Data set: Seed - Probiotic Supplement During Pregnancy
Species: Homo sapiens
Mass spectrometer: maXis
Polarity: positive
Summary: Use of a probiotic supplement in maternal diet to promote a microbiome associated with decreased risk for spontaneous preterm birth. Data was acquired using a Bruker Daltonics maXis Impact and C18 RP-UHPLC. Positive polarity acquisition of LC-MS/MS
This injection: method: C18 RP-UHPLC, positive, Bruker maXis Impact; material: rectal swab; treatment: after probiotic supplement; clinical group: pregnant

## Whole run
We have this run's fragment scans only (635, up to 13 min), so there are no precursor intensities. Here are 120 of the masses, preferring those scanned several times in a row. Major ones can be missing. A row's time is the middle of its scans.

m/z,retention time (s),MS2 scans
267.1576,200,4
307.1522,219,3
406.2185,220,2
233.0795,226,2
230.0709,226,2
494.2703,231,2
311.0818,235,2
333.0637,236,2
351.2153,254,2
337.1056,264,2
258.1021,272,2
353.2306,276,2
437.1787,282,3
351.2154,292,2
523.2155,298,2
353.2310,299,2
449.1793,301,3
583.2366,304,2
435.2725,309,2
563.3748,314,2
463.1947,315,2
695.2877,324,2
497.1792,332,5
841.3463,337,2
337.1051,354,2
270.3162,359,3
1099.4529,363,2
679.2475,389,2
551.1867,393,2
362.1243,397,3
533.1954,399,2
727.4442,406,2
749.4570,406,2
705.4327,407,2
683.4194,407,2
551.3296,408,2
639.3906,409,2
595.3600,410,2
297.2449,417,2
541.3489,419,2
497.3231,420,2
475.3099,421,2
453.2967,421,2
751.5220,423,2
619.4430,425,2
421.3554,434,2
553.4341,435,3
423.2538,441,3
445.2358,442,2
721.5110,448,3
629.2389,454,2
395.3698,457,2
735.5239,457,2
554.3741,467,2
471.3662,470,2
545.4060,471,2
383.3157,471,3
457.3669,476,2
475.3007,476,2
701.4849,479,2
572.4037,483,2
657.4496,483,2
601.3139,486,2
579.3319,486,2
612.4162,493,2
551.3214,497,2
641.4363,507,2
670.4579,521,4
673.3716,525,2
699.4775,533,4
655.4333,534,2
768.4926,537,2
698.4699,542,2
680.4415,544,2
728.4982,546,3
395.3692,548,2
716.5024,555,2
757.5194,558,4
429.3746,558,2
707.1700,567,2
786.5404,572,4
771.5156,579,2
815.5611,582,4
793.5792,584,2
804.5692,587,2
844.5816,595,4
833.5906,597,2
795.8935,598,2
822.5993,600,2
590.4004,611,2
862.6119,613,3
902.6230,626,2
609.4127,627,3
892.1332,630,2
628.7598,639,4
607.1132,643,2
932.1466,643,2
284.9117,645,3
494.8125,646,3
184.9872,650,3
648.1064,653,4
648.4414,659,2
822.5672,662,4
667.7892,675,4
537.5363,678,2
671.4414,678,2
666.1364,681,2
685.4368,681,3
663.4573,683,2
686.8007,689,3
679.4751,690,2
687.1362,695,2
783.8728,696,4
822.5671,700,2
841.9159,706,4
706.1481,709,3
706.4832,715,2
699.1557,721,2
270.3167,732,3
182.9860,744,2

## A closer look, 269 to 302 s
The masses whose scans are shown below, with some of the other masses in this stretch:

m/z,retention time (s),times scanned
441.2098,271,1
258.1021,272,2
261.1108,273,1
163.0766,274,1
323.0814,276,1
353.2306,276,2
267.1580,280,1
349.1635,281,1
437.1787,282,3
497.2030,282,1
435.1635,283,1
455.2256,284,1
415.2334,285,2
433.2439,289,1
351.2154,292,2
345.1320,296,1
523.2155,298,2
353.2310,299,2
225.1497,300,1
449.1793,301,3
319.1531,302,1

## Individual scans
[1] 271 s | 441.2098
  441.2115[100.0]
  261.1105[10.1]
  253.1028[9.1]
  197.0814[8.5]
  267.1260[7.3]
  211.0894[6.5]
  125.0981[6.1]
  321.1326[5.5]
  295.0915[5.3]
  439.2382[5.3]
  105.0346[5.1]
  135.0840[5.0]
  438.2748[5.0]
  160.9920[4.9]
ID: Ion formula probably C20H34NaO9+.
Peak assignments: 441.2115 = C20H34NaO9+ precursor; 267.1260 = C14H19O5+; 261.1105 = C13H18NaO4+; 253.1028 = C11H18NaO5+; 197.0814 = C10H13O4+; 125.0981 = C8H13O+; 105.0346 = C7H5O+

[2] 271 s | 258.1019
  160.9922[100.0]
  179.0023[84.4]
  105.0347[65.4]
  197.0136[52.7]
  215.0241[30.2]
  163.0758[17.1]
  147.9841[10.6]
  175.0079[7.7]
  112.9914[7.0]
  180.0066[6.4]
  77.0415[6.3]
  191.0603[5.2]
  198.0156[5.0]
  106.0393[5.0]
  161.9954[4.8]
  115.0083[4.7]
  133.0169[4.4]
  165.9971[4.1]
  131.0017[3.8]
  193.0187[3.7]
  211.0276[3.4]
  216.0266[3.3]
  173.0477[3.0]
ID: Likely metal adduct ion.

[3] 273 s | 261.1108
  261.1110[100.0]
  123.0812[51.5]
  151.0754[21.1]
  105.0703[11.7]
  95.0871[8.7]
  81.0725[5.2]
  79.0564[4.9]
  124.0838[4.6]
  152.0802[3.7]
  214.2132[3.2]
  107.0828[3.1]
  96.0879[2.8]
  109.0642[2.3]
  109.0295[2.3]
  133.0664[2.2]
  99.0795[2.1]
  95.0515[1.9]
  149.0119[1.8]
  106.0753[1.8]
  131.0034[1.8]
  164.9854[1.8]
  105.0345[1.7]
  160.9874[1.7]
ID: Ion formula probably C13H18NaO4+.
Candidates for C13H18O4 [M+Na]+, with the chance of each: CC(C)C(=O)OC1(C)C2CC3CC2C(=O)OC31: 9%; CC(C)C(=O)OC1(C)C2CC3C(=O)OC1C3C2: 8%; CC(C)C(=O)OC1C2CCC3C(C2)C(=O)OC31: 8%; CC(C)C(=O)OC1CC2CC1C1COC(=O)C21: 5%; not listed: 70%
Peak assignments: 261.1110 = C13H18NaO4+ precursor; 151.0754 = C9H11O2+; 133.0664 = C9H9O+; 123.0812 = C8H11O+; 109.0295 = C6H5O2+; 105.0703 = C8H9+; 99.0795 = C6H11O+; 95.0871 = C7H11+

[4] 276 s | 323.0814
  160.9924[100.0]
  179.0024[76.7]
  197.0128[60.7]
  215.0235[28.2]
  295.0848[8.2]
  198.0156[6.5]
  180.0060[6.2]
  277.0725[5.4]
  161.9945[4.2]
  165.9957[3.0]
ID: Likely metal adduct ion.

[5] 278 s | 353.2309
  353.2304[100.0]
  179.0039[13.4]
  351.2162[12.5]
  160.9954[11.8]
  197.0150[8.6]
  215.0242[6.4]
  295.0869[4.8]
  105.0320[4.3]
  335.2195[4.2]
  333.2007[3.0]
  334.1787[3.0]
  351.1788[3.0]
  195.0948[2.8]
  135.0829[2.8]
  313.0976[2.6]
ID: Ion formula probably C18H34NaO5+. This scan alone may not settle the call.

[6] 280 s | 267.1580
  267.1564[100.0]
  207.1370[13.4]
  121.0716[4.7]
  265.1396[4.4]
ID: Ion formula C15H23O4+; adduct and structure open. This scan alone may not settle the call.
Peak assignments: 267.1564 = C15H23O4+ precursor; 207.1370 = C13H19O2+ (loss of C2H4O2)

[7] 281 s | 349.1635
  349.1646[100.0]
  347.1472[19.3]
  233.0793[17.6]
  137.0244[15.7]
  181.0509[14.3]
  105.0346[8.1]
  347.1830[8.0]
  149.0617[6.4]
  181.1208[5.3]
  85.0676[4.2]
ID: Candidate ion formulas, none certain: C19H25O6+, score 0.36; C17H26NaO6+, score 0.08.

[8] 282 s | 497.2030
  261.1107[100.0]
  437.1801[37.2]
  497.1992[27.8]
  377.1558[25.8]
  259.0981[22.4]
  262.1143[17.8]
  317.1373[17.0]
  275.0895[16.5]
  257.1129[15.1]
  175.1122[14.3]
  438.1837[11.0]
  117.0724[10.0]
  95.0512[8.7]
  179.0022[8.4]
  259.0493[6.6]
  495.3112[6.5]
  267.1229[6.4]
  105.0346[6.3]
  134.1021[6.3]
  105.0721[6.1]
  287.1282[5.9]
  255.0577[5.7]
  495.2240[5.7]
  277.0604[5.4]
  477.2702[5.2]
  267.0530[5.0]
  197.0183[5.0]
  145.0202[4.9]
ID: Mass differences fit C2H4O2 to 437.1801, C6H12O6 to 317.1373. By mass alone: 95.0512 C6H7O+.

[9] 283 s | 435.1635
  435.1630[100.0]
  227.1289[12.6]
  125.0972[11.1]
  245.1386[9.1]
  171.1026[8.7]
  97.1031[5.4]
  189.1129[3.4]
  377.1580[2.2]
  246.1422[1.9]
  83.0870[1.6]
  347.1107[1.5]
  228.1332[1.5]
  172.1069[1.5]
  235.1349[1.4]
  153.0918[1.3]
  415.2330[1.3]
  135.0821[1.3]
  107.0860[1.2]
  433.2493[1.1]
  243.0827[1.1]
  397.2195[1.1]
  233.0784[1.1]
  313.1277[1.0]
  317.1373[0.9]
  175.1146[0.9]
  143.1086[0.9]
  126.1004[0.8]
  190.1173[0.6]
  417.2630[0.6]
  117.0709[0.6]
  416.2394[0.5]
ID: Ion formula probably C20H28NaO9+. This scan alone may not settle the call.
Peak assignments: 435.1630 = C20H28NaO9+ precursor; 243.0827 = C9H16NaO6+; 235.1349 = C14H19O3+; 227.1289 = C12H19O4+; 189.1129 = C9H17O4+; 171.1026 = C9H15O3+; 153.0918 = C9H13O2+; 143.1086 = C8H15O2+; 135.0821 = C9H11O+; 125.0972 = C8H13O+; 117.0709 = C9H9+; 107.0860 = C8H11+; 97.1031 = C7H13+; 83.0870 = C6H11+

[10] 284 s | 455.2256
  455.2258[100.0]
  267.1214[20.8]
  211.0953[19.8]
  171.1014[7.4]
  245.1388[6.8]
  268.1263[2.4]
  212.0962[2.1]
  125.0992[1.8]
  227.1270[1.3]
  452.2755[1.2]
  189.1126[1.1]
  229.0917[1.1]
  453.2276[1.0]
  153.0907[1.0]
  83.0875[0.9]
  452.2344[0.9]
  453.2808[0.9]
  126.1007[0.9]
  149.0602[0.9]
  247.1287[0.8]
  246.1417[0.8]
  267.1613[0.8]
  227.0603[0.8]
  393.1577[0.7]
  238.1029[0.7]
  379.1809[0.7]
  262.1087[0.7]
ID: Ion formula probably C21H36NaO9+.
Peak assignments: 455.2258 = C21H36NaO9+ precursor; 247.1287 = C13H20NaO3+; 229.0917 = C7H17O8+; 189.1126 = C9H17O4+; 149.0602 = C9H9O2+; 83.0875 = C6H11+

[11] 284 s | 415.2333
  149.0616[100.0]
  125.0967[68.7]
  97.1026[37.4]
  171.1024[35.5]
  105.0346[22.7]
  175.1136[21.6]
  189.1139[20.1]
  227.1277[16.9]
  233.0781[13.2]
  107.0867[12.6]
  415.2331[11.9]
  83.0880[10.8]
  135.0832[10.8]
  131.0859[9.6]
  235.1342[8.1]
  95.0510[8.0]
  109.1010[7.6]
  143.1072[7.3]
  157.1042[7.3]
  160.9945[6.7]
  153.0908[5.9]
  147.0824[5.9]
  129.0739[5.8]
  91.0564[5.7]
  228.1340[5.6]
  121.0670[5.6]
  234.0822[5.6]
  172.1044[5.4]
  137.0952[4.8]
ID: Ion formula probably C21H35O8+.
Peak assignments: 415.2331 = C21H35O8+ precursor; 235.1342 = C14H19O3+; 227.1277 = C12H19O4+; 189.1139 = C9H17O4+; 175.1136 = C12H15O+; 171.1024 = C9H15O3+; 153.0908 = C9H13O2+; 149.0616 = C9H9O2+; 147.0824 = C10H11O+; 143.1072 = C8H15O2+; 137.0952 = C9H13O+; 131.0859 = C10H11+; 125.0967 = C8H13O+; 109.1010 = C8H13+; 107.0867 = C8H11+; 105.0346 = C7H5O+; 97.1026 = C7H13+; 95.0510 = C6H7O+

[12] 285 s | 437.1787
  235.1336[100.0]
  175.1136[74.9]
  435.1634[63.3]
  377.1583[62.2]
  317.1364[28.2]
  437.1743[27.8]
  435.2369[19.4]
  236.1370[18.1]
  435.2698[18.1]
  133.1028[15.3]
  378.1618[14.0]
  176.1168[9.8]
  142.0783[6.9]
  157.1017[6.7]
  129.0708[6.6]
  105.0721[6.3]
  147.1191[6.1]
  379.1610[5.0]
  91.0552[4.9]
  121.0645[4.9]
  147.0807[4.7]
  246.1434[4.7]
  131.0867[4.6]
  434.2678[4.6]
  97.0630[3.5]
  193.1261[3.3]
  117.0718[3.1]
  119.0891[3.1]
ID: Ion C20H30NaO9+, likely [M+Na]+ of C20H30O9; structure open.
Candidates for C20H30O9 [M+Na]+, with the chance of each: C=C(CCOC(C)=O)CC1CC(OC(C)=O)C(OC(C)=O)C(CCOC(C)=O)O1: 7%; C=CC(CC(COC(C)=O)OC(C)=O)OC(C=C)CC(COC(C)=O)OC(C)=O: 5%; not listed: 88%
Peak assignments: 437.1743 = C20H30NaO9+ precursor; 377.1583 = C18H26NaO7+ (loss of C2H4O2); 175.1136 = C12H15O+; 157.1017 = C12H13+; 147.0807 = C10H11O+; 133.1028 = C10H13+; 131.0867 = C10H11+; 129.0708 = C10H9+; 121.0645 = C8H9O+; 91.0552 = C7H7+

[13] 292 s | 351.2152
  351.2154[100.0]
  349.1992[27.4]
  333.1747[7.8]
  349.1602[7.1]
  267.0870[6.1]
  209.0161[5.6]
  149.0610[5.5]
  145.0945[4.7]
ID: Ion formula probably C18H32NaO5+. This scan alone may not settle the call.

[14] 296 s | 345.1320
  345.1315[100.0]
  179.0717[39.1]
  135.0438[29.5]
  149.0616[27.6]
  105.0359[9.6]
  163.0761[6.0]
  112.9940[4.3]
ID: Candidate ion formulas, none certain: C15H25N2O3S2+, score 0.10.

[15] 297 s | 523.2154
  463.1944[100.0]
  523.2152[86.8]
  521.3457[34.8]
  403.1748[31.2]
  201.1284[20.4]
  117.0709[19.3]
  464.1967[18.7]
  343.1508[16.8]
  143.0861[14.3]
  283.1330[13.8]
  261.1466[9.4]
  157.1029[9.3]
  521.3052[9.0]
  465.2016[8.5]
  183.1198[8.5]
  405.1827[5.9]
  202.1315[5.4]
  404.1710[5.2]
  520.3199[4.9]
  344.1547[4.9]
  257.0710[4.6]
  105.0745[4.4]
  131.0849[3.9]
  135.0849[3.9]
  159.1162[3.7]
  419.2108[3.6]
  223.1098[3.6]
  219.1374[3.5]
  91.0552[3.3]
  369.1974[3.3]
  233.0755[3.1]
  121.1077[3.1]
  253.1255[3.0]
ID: Ion C24H36NaO11+, likely [M+Na]+ of C24H36O11; structure open.
Peak assignments: 523.2152 = C24H36NaO11+ precursor; 463.1944 = C22H32NaO9+ (loss of C2H4O2); 343.1508 = C18H24NaO5+; 201.1284 = C14H17O+; 157.1029 = C12H13+; 143.0861 = C11H11+; 117.0709 = C9H9+

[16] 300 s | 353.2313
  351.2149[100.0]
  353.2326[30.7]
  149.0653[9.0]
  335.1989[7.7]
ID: Ion formula probably C18H34NaO5+. This scan alone may not settle the call.

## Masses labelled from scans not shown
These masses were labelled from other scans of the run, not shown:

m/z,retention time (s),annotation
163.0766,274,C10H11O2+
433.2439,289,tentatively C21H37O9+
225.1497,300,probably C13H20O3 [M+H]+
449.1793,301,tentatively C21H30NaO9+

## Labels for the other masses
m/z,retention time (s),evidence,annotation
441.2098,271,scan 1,tentatively C20H34NaO9+
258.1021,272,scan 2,probably a metal adduct ion
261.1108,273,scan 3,tentatively C13H18NaO4+
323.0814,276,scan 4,probably a metal adduct ion
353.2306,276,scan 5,tentatively C18H34NaO5+
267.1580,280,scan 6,probably C15H23O4+
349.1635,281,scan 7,unlabelled
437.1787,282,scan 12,probably C20H30O9 [M+Na]+
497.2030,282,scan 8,unlabelled
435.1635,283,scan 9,tentatively C20H28NaO9+
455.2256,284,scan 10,tentatively C21H36NaO9+
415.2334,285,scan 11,tentatively C21H35O8+
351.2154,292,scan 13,tentatively C18H32NaO5+
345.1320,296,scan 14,unlabelled
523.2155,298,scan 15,probably C24H36O11 [M+Na]+
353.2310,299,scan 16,tentatively C18H34NaO5+
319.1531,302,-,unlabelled